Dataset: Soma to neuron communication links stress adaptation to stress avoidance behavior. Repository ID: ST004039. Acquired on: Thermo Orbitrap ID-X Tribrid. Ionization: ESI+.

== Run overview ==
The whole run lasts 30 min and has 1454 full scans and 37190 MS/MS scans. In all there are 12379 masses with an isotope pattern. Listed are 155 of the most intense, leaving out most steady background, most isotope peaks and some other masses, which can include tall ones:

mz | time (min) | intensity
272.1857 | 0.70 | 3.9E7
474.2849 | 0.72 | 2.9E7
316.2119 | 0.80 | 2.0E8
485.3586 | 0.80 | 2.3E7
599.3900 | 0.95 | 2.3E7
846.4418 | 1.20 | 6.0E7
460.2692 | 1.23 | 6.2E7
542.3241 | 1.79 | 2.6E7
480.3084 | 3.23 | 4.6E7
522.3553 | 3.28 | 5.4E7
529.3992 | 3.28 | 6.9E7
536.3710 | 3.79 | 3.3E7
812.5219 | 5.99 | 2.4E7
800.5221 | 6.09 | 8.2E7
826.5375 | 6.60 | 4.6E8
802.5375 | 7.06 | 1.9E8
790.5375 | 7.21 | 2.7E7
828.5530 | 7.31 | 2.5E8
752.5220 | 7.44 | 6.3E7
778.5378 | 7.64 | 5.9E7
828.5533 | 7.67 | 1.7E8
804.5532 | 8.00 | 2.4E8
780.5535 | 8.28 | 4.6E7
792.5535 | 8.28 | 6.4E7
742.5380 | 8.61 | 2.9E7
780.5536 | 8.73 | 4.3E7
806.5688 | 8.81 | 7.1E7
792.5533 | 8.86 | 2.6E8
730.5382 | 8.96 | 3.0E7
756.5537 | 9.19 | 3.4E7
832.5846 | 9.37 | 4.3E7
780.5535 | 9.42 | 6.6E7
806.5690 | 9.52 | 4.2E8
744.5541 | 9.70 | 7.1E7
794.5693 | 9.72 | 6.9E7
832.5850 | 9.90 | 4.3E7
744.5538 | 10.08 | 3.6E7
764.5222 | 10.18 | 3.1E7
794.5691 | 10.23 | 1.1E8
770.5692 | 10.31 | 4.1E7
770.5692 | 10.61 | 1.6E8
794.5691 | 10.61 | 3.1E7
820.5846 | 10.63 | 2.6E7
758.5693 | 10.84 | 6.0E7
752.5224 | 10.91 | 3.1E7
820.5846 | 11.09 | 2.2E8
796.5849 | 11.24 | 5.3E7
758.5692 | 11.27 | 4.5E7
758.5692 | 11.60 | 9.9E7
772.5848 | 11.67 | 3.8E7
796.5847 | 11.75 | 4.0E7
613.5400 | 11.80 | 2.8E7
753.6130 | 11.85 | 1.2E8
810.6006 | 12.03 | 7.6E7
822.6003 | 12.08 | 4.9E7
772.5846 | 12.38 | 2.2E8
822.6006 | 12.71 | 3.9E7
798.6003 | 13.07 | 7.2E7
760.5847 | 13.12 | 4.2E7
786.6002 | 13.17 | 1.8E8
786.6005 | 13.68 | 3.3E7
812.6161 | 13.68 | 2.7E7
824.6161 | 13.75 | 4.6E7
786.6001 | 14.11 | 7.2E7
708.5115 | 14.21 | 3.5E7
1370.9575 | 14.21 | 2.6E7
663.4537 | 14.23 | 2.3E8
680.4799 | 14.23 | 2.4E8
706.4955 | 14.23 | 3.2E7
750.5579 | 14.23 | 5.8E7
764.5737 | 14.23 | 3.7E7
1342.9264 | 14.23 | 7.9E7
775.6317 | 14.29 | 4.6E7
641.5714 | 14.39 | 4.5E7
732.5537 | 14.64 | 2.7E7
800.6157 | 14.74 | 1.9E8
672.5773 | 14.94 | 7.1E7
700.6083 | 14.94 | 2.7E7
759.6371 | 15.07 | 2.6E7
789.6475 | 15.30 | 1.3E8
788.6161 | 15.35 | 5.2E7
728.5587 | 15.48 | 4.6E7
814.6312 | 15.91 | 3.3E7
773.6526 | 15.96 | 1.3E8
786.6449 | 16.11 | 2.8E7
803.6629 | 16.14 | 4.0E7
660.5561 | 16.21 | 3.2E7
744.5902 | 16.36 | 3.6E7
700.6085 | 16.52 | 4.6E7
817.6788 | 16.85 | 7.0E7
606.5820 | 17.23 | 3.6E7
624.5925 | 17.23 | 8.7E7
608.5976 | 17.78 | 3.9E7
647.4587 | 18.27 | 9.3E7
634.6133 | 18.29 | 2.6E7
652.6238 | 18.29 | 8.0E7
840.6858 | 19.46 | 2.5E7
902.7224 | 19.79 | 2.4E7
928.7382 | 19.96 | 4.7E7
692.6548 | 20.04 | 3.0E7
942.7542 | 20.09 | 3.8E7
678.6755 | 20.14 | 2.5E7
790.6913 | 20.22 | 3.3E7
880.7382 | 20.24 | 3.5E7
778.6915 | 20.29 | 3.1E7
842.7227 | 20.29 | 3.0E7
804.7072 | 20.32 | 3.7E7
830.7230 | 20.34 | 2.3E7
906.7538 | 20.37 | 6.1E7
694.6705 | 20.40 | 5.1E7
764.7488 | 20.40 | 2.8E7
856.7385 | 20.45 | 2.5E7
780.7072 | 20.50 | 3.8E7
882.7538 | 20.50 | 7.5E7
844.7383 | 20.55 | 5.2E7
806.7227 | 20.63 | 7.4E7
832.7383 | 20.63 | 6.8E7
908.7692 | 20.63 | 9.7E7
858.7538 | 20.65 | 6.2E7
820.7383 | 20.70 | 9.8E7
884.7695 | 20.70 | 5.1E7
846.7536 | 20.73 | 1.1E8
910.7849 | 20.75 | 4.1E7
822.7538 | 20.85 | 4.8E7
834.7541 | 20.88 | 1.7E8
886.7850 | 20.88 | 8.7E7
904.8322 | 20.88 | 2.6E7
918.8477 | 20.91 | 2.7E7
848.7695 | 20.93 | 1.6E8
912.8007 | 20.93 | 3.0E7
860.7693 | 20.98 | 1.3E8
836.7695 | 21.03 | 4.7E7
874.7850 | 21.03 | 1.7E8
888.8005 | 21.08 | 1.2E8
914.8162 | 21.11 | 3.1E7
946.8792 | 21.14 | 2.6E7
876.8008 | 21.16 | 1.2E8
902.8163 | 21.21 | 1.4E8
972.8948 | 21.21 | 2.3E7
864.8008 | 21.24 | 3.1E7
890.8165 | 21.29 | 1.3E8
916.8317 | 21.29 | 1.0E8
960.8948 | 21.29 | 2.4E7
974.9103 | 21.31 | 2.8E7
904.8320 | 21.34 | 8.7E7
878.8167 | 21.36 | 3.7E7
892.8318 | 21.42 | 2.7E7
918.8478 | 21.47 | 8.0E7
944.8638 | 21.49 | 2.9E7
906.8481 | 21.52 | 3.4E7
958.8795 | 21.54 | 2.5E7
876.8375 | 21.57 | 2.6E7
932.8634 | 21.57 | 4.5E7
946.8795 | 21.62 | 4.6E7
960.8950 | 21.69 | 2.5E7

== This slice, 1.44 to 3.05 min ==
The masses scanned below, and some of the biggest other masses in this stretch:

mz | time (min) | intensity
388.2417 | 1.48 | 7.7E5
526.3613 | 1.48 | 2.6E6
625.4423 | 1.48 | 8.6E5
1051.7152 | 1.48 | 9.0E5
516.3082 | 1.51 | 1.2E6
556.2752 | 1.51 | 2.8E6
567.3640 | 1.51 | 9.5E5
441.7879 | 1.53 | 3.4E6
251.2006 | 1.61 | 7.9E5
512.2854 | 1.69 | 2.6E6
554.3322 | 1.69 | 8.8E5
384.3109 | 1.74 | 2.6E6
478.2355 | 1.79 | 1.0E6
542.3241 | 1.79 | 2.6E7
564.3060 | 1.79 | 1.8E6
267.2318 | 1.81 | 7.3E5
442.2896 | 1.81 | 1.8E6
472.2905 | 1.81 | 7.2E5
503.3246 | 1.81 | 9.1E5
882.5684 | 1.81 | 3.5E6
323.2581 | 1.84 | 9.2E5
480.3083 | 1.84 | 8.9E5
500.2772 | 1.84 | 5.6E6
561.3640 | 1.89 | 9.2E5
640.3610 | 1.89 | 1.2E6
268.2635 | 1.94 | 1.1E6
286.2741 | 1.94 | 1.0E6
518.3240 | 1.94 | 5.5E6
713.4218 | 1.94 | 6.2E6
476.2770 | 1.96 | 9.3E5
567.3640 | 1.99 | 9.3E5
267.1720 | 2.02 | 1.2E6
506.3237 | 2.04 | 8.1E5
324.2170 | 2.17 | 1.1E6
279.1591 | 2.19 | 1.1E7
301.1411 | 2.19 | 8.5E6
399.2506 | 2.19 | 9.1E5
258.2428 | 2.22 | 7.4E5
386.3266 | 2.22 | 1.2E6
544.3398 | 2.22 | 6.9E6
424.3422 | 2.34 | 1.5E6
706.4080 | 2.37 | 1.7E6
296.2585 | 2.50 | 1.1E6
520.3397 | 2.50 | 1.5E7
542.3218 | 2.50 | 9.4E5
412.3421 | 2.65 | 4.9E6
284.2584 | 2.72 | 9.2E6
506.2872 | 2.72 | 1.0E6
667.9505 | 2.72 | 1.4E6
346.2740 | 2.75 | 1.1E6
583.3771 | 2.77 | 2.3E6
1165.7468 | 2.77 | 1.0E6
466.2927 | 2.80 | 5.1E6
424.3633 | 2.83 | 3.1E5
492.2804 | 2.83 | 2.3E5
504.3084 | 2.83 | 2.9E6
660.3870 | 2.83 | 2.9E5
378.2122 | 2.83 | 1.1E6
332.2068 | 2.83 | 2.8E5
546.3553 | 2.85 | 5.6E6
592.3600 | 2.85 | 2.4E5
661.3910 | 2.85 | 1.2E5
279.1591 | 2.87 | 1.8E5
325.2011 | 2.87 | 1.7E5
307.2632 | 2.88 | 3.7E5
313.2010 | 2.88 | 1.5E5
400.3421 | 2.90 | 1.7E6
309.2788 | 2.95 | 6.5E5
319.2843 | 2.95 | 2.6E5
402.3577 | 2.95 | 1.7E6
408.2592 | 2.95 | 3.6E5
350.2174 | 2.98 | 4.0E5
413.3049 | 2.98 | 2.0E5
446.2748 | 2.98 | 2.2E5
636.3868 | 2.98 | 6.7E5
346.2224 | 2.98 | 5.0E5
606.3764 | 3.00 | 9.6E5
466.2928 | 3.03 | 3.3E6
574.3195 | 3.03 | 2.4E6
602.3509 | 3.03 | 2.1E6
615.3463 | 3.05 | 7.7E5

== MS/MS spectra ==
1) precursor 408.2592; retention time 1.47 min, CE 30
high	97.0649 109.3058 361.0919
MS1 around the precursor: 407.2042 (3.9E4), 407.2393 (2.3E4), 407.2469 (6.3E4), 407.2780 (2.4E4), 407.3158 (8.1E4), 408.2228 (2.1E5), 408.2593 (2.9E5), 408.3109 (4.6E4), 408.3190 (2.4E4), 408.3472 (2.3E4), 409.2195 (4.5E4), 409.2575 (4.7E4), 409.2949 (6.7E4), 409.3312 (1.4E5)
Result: Ion formula probably C19H38NO8+. A better scan would help confirm this. Much of the strong signal is not assigned to this ion. The spectrum may be mixed.

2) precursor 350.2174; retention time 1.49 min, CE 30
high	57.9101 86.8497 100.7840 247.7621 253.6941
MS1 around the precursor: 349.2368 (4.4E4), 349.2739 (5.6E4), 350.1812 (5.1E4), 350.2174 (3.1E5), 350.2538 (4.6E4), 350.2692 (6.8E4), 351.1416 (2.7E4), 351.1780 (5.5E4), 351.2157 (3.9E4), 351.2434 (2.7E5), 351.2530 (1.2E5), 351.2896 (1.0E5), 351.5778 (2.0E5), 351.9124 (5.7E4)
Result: Ion formula probably C16H32NO7+. A better scan would help confirm this. Much of the strong signal is not assigned to this ion.

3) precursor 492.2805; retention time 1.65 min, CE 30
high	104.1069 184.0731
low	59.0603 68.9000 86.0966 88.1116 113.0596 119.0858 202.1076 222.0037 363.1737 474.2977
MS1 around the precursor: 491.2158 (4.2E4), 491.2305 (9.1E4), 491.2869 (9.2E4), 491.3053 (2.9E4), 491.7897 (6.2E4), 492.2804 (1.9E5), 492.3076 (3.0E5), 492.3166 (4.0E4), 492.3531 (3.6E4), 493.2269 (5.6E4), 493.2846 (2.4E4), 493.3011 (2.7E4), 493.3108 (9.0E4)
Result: By mass alone: 104.1069 C5H14NO+, 88.1116 C5H14N+, 86.0966 C5H12N+, 59.0603 C2H7N2+. The spectrum may be mixed.

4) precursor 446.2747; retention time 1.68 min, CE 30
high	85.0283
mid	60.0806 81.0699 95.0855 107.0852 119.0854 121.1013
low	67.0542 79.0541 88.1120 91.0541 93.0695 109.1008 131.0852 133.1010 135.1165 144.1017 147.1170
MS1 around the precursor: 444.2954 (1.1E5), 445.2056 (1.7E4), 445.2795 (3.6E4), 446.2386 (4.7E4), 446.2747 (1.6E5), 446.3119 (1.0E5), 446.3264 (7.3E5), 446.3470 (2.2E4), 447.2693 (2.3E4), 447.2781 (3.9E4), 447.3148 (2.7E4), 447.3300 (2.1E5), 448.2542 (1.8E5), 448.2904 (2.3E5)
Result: Ion C22H40NO8+, likely [M+H]+ of C22H39NO8; structure open. Estimated probability 0.90. Class: Fatty Acyls.
Fragment ions:
m/z 60.0806 C3H10N+
m/z 67.0542 C5H7+
m/z 79.0541 C6H7+
m/z 81.0699 C6H9+
m/z 85.0283 C4H5O2+
m/z 88.1120 C5H14N+
m/z 91.0541 C7H7+
m/z 93.0695 C7H9+
m/z 95.0855 C7H11+
m/z 107.0852 C8H11+
m/z 109.1008 C8H13+
m/z 119.0854 C9H11+
m/z 121.1013 C9H13+
m/z 131.0852 C10H11+
m/z 133.1010 C10H13+
m/z 135.1165 C10H15+
m/z 144.1017 C7H14NO2+
m/z 147.1170 C11H15+

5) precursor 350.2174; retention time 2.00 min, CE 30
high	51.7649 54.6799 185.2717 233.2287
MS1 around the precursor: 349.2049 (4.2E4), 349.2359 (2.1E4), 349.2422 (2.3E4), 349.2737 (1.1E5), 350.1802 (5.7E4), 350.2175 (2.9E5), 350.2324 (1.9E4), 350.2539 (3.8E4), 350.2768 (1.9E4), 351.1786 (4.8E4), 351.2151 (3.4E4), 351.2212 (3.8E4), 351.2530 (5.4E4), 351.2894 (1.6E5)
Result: The ion is C16H32NO7+. A better scan would help confirm this. Much of the strong signal is not assigned to this ion.

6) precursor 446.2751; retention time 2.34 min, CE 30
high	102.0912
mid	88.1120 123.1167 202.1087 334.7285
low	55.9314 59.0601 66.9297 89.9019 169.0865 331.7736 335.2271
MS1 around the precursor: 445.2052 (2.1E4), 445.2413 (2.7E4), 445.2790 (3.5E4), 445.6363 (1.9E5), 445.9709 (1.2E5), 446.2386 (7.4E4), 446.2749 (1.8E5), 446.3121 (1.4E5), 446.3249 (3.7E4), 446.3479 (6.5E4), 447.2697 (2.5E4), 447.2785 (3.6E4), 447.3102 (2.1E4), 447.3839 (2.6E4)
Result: By mass alone: 123.1167 C9H15+, 102.0912 C5H12NO+, 88.1120 C5H14N+, 59.0601 C2H7N2+. The spectrum may be mixed.

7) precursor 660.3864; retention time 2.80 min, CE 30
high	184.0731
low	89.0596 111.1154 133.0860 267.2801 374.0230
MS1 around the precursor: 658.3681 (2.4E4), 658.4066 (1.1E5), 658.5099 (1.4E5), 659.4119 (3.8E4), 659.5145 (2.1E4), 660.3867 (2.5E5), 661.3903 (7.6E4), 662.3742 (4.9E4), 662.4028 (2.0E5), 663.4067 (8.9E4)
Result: The ion is C33H59NO10P+. Estimated probability 0.97.
Fragment ions:
m/z 184.0731 C5H15NO4P+

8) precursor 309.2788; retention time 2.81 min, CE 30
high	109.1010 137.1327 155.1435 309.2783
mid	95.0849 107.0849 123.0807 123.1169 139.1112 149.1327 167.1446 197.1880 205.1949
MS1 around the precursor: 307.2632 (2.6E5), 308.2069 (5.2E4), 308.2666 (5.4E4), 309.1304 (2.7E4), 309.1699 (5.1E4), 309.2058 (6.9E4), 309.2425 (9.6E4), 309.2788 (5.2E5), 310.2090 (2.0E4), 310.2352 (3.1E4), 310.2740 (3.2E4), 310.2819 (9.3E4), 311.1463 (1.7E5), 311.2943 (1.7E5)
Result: The ion is C20H37O2+. Estimated probability 1.00.
Fragment ions:
m/z 95.0849 C7H11+
m/z 107.0849 C8H11+
m/z 109.1010 C8H13+
m/z 123.0807 C8H11O+ (loss of C12H26O)
m/z 123.1169 C9H15+ (loss of C11H22O2)
m/z 137.1327 C10H17+ (loss of C10H20O2)
m/z 139.1112 C9H15O+ (loss of C11H22O)
m/z 149.1327 C11H17+ (loss of C9H20O2)
m/z 155.1435 C10H19O+ (loss of C10H18O)
m/z 205.1949 C15H25+ (loss of C5H12O2)
m/z 309.2783 precursor

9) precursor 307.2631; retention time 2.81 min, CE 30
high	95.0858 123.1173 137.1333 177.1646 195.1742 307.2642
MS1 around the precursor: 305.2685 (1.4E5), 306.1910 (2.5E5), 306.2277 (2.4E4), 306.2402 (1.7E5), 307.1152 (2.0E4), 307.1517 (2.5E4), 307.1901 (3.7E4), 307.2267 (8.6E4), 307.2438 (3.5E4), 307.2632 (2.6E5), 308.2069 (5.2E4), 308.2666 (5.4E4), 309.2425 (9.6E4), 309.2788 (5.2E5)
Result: The ion is C20H35O2+. Estimated probability 1.00.
Fragment ions:
m/z 95.0858 C7H11+
m/z 123.1173 C9H15+ (loss of C11H20O2)
m/z 195.1742 C13H23O+ (loss of C7H12O)
m/z 307.2642 precursor

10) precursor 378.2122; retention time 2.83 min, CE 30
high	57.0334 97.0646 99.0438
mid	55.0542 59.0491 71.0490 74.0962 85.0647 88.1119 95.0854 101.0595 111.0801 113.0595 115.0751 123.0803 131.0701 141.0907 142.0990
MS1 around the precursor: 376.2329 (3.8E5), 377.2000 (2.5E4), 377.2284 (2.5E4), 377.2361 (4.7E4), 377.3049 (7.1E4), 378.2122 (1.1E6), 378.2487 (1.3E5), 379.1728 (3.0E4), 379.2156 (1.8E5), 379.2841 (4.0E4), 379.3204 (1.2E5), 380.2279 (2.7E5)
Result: Ion formula probably C17H32NO8+. Estimated probability 0.59.
Fragment ions:
m/z 55.0542 C4H7+
m/z 57.0334 C3H5O+
m/z 59.0491 C3H7O+
m/z 71.0490 C4H7O+
m/z 74.0962 C4H12N+
m/z 85.0647 C5H9O+
m/z 88.1119 C5H14N+
m/z 95.0854 C7H11+
m/z 97.0646 C6H9O+
m/z 99.0438 C5H7O2+
m/z 101.0595 C5H9O2+
m/z 111.0801 C7H11O+
m/z 113.0595 C6H9O2+
m/z 115.0751 C6H11O2+
m/z 123.0803 C8H11O+
m/z 131.0701 C6H11O3+
m/z 141.0907 C8H13O2+

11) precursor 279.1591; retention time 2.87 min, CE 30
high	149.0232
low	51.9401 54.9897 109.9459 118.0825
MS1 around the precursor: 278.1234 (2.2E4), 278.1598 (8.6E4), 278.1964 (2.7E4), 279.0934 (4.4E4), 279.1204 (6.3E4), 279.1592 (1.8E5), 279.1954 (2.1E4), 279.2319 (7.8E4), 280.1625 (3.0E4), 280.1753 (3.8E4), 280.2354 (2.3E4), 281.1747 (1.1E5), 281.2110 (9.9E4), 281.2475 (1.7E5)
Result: The ion is C16H23O4+. Estimated probability 0.99.
Ranked candidates for C16H22O4 [M+H]+:
Dibutyl phthalate, CCCCOC(=O)c1ccccc1C(=O)OCCCC, p=26%
Octyl hydrogen phthalate, CCCCCCCCOC(=O)c1ccccc1C(=O)O, p=5%
Diisobutyl phthalate, CC(C)COC(=O)c1ccccc1C(=O)OCC(C)C, p=5%
not listed, p=64%
Fragment ions:
m/z 149.0232 C8H5O3+ (loss of C8H18O)

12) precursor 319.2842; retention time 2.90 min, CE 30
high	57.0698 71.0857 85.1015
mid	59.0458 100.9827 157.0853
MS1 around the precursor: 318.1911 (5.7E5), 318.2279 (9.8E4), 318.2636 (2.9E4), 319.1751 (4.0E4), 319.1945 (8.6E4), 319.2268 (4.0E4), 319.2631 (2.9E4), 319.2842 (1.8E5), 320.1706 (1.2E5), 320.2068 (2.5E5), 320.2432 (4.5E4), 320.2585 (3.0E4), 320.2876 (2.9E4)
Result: Ion C18H39O4+, likely [M+H]+ of C18H38O4; structure open. Estimated probability 0.95.
Fragment ions:
m/z 57.0698 C4H9+
m/z 71.0857 C5H11+
m/z 85.1015 C6H13+

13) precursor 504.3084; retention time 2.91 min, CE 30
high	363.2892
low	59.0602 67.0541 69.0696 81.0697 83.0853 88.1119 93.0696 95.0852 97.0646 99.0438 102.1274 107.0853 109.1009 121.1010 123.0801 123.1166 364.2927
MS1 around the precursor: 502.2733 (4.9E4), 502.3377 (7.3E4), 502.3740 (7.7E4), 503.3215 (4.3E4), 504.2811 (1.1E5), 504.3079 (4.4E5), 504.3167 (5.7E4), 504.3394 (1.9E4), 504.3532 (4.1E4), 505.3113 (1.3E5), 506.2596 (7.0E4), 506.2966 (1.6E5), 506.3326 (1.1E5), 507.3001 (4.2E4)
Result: Lipid: LPE 20:3 (C25H46NO7P, [M+H]+).
Fragment ions:
m/z 67.0541 C5H7+
m/z 81.0697 C6H9+
m/z 88.1119 C5H14N+
m/z 93.0696 C7H9+
m/z 95.0852 C7H11+
m/z 109.1009 C8H13+
m/z 121.1010 C9H13+
m/z 363.2892 C23H39O3+ (loss of C2H8NO4P)

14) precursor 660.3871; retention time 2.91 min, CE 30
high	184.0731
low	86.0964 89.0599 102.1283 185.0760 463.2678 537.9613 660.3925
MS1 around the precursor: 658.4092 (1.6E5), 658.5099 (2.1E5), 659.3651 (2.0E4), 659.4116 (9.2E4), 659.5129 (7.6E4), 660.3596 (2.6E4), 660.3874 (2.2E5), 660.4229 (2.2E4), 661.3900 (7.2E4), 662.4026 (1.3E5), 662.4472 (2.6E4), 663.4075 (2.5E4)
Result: The ion is C33H59NO10P+. Estimated probability 0.97.
Fragment ions:
m/z 89.0599 C4H9O2+
m/z 184.0731 C5H15NO4P+
m/z 660.3925 precursor

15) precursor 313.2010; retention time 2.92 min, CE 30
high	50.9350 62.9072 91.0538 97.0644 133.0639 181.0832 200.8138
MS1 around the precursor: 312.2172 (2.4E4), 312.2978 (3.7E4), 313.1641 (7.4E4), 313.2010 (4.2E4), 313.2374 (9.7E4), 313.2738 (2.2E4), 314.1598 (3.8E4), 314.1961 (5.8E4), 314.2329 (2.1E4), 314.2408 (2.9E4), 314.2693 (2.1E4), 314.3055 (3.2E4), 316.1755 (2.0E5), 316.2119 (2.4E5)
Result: Ion formula probably C17H29O5+. This ion alone may not settle the call. Much of the strong signal is not assigned to this ion. The spectrum may be mixed.

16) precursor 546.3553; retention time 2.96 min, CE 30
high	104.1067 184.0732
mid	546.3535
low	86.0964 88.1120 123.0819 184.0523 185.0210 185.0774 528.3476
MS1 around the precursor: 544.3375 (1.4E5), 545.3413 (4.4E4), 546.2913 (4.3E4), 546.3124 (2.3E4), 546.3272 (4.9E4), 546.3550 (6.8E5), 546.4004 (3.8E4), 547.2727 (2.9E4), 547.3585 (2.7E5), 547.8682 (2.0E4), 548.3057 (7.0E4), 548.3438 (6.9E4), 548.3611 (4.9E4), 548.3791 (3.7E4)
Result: lysophosphatidylcholine; LPC 20:3; C28H52NO7P; [M+H]+.
Fragment ions:
m/z 86.0964 C5H12N+
m/z 88.1120 C5H14N+
m/z 104.1067 C5H14NO+
m/z 184.0732 C5H15NO4P+
m/z 546.3535 precursor

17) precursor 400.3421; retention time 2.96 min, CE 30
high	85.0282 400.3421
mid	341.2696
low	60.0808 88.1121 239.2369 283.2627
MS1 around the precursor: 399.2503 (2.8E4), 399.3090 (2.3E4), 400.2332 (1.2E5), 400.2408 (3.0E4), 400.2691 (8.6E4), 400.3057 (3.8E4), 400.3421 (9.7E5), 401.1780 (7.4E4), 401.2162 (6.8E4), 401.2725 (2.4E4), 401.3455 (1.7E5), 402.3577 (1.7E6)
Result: Fragments are those of a acylcarnitine. Mass fits CAR 16:0, C23H45NO4, as [M+H]+.
Fragment ions:
m/z 60.0808 C3H10N+
m/z 85.0282 C4H5O2+
m/z 88.1121 C5H14N+
m/z 239.2369 C16H31O+ (loss of C7H15NO3)
m/z 283.2627 C18H35O2+ (loss of C5H11NO2)
m/z 400.3421 precursor

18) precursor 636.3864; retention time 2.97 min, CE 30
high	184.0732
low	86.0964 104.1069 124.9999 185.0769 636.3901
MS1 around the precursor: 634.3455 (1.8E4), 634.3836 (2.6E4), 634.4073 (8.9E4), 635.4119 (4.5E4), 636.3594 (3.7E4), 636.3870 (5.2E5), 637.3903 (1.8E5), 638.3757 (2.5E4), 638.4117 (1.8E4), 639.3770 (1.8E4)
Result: The ion is C31H59NO10P+. Estimated probability 0.95.
Fragment ions:
m/z 184.0732 C5H15NO4P+
m/z 636.3901 precursor

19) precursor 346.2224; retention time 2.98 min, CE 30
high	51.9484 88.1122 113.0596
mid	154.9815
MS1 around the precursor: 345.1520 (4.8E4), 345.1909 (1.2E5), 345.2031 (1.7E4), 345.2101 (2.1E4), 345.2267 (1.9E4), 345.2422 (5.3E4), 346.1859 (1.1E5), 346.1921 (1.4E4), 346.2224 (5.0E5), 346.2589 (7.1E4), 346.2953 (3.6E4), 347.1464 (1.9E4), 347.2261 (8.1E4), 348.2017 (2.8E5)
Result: Ion formula probably C17H32NO6+. Estimated probability 0.60.
Ranked candidates for C17H28O6 [M+NH4]+:
C=CC(=O)OCCCOCC(C)(C)COCCCOC(=O)C=C, p=18%
not listed, p=82%
Fragment ions:
m/z 88.1122 C5H14N+
m/z 113.0596 C6H9O2+

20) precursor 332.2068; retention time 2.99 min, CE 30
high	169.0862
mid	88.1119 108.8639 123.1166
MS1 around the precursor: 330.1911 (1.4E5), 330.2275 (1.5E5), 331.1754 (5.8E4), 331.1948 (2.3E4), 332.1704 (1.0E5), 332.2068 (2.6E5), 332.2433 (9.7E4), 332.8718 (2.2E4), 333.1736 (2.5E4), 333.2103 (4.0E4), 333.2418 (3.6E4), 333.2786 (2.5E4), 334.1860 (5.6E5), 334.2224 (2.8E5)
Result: Ion formula probably C16H30NO6+. A better scan would help confirm this. Estimated probability 0.88.
Fragment ions:
m/z 88.1119 C5H14N+
m/z 123.1166 C9H15+
m/z 169.0862 C9H13O3+ (loss of C7H17NO3)

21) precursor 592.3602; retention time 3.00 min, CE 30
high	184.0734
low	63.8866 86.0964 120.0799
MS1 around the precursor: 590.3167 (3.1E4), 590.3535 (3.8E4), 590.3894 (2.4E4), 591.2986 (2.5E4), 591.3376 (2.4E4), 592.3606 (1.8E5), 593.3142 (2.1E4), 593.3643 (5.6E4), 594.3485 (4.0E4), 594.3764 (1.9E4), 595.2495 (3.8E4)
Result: Ion formula probably C29H55NO9P+. Estimated probability 0.64. Class: Glycerophospholipids.
Fragment ions:
m/z 86.0964 C5H12N+
m/z 120.0799 C8H10N+
m/z 184.0734 C5H15NO4P+

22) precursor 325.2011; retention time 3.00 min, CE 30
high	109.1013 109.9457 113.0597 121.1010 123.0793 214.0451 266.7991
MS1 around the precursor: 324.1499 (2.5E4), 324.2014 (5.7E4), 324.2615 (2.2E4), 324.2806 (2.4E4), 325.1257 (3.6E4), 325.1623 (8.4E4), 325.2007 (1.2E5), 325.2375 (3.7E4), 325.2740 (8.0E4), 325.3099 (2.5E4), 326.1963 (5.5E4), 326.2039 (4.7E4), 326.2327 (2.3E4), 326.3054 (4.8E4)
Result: The ion is C18H29O5+. A better scan would help confirm this. Estimated probability 0.96. The spectrum may be mixed.
Ranked candidates for C18H28O5 [M+H]+:
C=C(C)OC1OC2OC3(C)CCC4C(C)CCC(C1C)C24OO3, p=4%
CC(=O)CC1OC2OC3(C)CCC4C(C)CCC(C1C)C24OO3, p=3%
C=CCCCC1COCC1OC(=O)CC(C(=O)O)C1CCCC1, p=3%
not listed, p=90%
Fragment ions:
m/z 109.1013 C8H13+
m/z 113.0597 C6H9O2+
m/z 121.1010 C9H13+
m/z 123.0793 C8H11O+

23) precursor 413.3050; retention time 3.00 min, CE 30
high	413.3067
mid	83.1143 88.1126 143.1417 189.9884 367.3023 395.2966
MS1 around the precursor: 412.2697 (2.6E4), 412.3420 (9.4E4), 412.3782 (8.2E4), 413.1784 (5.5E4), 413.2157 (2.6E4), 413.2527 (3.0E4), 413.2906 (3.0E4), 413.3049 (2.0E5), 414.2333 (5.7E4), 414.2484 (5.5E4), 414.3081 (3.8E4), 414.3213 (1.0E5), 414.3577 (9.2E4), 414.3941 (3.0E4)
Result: Ion formula probably C27H41O3+. This ion alone may not settle the call.

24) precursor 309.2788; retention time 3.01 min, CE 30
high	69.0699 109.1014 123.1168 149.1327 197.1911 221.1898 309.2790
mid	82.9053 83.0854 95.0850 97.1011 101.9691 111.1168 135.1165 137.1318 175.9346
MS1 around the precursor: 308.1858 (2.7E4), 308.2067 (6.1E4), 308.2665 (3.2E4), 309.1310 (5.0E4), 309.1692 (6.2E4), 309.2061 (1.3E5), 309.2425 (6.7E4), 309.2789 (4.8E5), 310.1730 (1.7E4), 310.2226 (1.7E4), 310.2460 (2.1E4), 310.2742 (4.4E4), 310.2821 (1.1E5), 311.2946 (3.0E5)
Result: The ion is C20H37O2+. Estimated probability 1.00.
Fragment ions:
m/z 69.0699 C5H9+
m/z 83.0854 C6H11+
m/z 95.0850 C7H11+
m/z 97.1011 C7H13+
m/z 109.1014 C8H13+
m/z 111.1168 C8H15+ (loss of C12H22O2)
m/z 123.1168 C9H15+ (loss of C11H22O2)
m/z 135.1165 C10H15+ (loss of C10H22O2)
m/z 137.1318 C10H17+ (loss of C10H20O2)
m/z 149.1327 C11H17+ (loss of C9H20O2)
m/z 221.1898 C15H25O+ (loss of C5H12O)
m/z 309.2790 precursor

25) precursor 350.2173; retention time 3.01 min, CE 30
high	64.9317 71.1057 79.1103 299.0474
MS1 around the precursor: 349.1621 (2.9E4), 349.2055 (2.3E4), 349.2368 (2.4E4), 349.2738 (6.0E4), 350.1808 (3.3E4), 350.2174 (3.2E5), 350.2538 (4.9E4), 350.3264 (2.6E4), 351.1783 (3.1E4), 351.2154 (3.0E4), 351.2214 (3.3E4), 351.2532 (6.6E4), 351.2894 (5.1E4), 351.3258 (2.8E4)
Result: Ion formula probably C16H32NO7+. A better scan would help confirm this. Much of the strong signal is not assigned to this ion.

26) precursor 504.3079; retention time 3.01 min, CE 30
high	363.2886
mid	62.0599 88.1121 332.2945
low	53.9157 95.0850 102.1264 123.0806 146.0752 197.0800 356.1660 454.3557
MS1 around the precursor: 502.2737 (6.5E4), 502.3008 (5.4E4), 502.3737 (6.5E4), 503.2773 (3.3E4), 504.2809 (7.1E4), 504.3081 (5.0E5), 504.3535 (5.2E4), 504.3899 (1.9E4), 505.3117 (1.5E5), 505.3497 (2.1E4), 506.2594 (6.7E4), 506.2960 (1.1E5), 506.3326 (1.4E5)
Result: lysophosphatidylethanolamine; LPE 20:3; C25H46NO7P; [M+H]+.
Fragment ions:
m/z 62.0599 C2H8NO+
m/z 88.1121 C5H14N+
m/z 95.0850 C7H11+
m/z 123.0806 C8H11O+
m/z 197.0800 C10H13O4+
m/z 332.2945 C22H38NO+ (loss of C3H9O6P)
m/z 363.2886 C23H39O3+ (loss of C2H8NO4P)

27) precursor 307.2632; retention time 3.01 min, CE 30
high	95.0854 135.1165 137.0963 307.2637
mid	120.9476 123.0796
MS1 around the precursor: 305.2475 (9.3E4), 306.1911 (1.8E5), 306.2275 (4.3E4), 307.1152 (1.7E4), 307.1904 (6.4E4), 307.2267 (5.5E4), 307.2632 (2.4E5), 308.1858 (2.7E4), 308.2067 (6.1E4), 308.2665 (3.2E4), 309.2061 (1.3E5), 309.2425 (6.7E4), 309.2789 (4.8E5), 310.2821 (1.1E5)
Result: The ion is C20H35O2+. Estimated probability 0.99.
Fragment ions:
m/z 95.0854 C7H11+
m/z 123.0796 C8H11O+ (loss of C12H24O)
m/z 135.1165 C10H15+ (loss of C10H20O2)
m/z 137.0963 C9H13O+ (loss of C11H22O)
m/z 307.2637 precursor

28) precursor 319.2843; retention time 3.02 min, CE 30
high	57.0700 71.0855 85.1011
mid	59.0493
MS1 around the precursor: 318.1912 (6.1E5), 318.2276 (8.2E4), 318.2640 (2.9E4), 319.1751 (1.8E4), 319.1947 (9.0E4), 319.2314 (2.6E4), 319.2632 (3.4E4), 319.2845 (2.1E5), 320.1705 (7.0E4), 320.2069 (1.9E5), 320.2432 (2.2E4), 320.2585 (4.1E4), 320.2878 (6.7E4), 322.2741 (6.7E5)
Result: [M+H]+ of C18H38O4; a weak lead is Triethylene Glycol Monododecyl Ether, CCCCCCCCCCCCOCCOCCOCCO or something close to it. Estimated probability 0.62.
Ranked candidates for C18H38O4 [M+H]+:
Triethylene Glycol Monododecyl Ether, CCCCCCCCCCCCOCCOCCOCCO, p=28%
not listed, p=72%
Fragment ions:
m/z 57.0700 C4H9+
m/z 59.0493 C3H7O+
m/z 71.0855 C5H11+
m/z 85.1011 C6H13+

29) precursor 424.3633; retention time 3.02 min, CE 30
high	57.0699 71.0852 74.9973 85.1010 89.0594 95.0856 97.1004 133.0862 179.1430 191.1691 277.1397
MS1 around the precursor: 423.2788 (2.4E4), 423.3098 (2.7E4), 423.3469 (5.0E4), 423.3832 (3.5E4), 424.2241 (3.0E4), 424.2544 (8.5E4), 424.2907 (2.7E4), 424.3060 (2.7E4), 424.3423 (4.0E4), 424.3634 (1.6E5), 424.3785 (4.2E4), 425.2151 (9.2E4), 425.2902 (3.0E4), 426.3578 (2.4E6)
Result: [M+NH4]+ of C22H46O6; probably Laureth-5, CCCCCCCCCCCCOCCOCCOCCOCCOCCO or a near isomer. Estimated probability 0.71. The spectrum may be mixed.
Fragment ions:
m/z 57.0699 C4H9+
m/z 71.0852 C5H11+
m/z 85.1010 C6H13+
m/z 95.0856 C7H11+
m/z 97.1004 C7H13+
m/z 179.1430 C12H19O+

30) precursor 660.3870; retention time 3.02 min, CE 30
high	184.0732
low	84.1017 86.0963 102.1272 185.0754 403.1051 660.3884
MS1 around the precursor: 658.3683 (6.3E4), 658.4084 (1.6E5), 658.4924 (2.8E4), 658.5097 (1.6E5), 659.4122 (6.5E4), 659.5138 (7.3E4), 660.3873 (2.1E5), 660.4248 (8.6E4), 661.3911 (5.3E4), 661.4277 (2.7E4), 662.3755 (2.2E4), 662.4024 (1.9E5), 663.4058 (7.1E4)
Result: The ion is C33H59NO10P+. Estimated probability 0.97.
Fragment ions:
m/z 184.0732 C5H15NO4P+
m/z 660.3884 precursor

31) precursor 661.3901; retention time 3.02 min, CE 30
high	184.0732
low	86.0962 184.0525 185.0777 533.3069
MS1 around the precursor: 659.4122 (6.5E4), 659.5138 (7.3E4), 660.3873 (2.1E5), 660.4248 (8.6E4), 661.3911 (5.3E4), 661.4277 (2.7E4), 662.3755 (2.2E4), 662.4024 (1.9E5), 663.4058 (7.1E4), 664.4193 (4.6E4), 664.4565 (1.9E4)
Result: The ion is C33H59NO10P+. What was isolated is the M+1 isotope of that ion. Estimated probability 0.95.

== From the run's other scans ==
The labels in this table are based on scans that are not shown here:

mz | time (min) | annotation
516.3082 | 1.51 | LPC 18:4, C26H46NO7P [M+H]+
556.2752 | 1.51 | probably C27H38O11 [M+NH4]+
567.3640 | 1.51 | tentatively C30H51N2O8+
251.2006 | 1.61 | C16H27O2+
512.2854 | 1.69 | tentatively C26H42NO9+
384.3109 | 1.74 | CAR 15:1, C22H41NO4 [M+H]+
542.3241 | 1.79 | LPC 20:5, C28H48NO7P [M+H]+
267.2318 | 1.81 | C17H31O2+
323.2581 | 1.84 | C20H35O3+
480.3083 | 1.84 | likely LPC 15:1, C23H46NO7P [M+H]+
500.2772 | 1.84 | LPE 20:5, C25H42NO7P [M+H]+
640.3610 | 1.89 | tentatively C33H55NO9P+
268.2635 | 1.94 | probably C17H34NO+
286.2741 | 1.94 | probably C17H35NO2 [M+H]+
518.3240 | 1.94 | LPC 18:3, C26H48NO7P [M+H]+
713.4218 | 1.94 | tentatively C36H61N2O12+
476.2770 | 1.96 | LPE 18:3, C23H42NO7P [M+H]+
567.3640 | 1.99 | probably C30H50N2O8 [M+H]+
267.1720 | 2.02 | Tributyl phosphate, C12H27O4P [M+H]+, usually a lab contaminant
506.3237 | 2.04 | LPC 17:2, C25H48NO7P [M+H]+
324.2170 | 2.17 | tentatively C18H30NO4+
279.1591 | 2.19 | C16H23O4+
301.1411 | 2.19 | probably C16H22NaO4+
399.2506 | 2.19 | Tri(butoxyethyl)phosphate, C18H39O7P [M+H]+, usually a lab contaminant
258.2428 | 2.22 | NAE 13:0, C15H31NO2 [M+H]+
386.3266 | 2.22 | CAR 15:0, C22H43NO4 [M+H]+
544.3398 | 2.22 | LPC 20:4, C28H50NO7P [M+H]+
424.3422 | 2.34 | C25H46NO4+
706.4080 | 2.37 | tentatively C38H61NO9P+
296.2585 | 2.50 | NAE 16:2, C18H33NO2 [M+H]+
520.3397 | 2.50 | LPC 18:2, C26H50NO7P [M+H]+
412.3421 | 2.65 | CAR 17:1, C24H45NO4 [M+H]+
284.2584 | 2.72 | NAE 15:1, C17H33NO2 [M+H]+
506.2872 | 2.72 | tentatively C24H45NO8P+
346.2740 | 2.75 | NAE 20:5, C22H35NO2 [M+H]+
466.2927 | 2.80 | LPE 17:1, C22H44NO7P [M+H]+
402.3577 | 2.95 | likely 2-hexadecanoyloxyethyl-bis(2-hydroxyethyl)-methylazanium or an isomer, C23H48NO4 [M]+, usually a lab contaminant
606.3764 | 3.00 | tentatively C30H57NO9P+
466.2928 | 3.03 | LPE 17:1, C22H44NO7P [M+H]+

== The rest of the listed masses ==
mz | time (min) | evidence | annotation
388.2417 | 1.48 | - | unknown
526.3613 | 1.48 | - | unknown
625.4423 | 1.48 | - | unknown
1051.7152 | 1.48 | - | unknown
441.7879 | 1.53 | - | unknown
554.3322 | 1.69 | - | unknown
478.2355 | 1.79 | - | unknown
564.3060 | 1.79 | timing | probably [M+Na]+ of the molecule that gives 542.3241 (LPC 20:5)
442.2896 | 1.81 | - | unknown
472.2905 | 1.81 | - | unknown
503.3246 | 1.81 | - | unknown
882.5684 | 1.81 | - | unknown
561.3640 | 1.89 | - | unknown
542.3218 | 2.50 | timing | probably [M+Na]+ of the molecule that gives 520.3397 (LPC 18:2)
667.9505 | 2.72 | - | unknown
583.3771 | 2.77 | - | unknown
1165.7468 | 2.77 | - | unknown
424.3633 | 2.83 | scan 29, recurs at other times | likely Laureth-5 or an isomer, C22H46O6 [M+NH4]+ (the spectrum may be mixed), usually a lab contaminant (perhaps background, or a peak's tail)
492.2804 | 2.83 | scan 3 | unknown
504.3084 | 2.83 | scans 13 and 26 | LPE 20:3, C25H46NO7P [M+H]+
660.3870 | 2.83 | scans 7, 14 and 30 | C33H59NO10P+
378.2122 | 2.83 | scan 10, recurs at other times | tentatively C17H32NO8+ (perhaps background, or a peak's tail)
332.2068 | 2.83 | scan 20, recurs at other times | tentatively C16H30NO6+ (perhaps background, or a peak's tail)
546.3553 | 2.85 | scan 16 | LPC 20:3, C28H52NO7P [M+H]+
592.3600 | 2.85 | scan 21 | tentatively C29H55NO9P+
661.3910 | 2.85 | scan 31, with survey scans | probably an isotope peak of 660.3870
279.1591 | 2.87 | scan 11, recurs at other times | C16H23O4+ (perhaps background, or a peak's tail)
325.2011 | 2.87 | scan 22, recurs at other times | probably C18H29O5+ (the spectrum may be mixed) (perhaps background, or a peak's tail)
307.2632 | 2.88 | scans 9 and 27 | C20H35O2+
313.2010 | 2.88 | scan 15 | tentatively C17H29O5+ (the spectrum may be mixed)
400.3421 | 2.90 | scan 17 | CAR 16:0, C23H45NO4 [M+H]+
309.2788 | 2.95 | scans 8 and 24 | C20H37O2+
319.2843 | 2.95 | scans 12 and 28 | tentatively Triethylene Glycol Monododecyl Ether or an isomer, C18H38O4 [M+H]+, usually a lab contaminant
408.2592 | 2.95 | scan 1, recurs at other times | tentatively C19H38NO8+ (the spectrum may be mixed) (perhaps background, or a peak's tail)
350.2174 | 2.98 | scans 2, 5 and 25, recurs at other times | tentatively C16H32NO7+ (the spectrum may be mixed) (perhaps background, or a peak's tail)
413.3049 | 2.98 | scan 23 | tentatively C27H41O3+
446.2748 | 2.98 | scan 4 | probably C22H39NO8 [M+H]+
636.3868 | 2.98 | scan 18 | C31H59NO10P+
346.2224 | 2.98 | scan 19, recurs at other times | tentatively C17H32NO6+ (perhaps background, or a peak's tail)
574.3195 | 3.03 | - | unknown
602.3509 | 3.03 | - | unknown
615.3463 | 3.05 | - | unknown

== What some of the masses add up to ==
- At 1.79 min, 2 masses probably come from one molecule, LPC 20:5 (C28H48NO7P): 542.3241 [M+H]+ and 564.3060 [M+Na]+.
- At 2.50 min, 2 masses probably come from one molecule, LPC 18:2 (C26H50NO7P): 520.3397 [M+H]+ and 542.3218 [M+Na]+.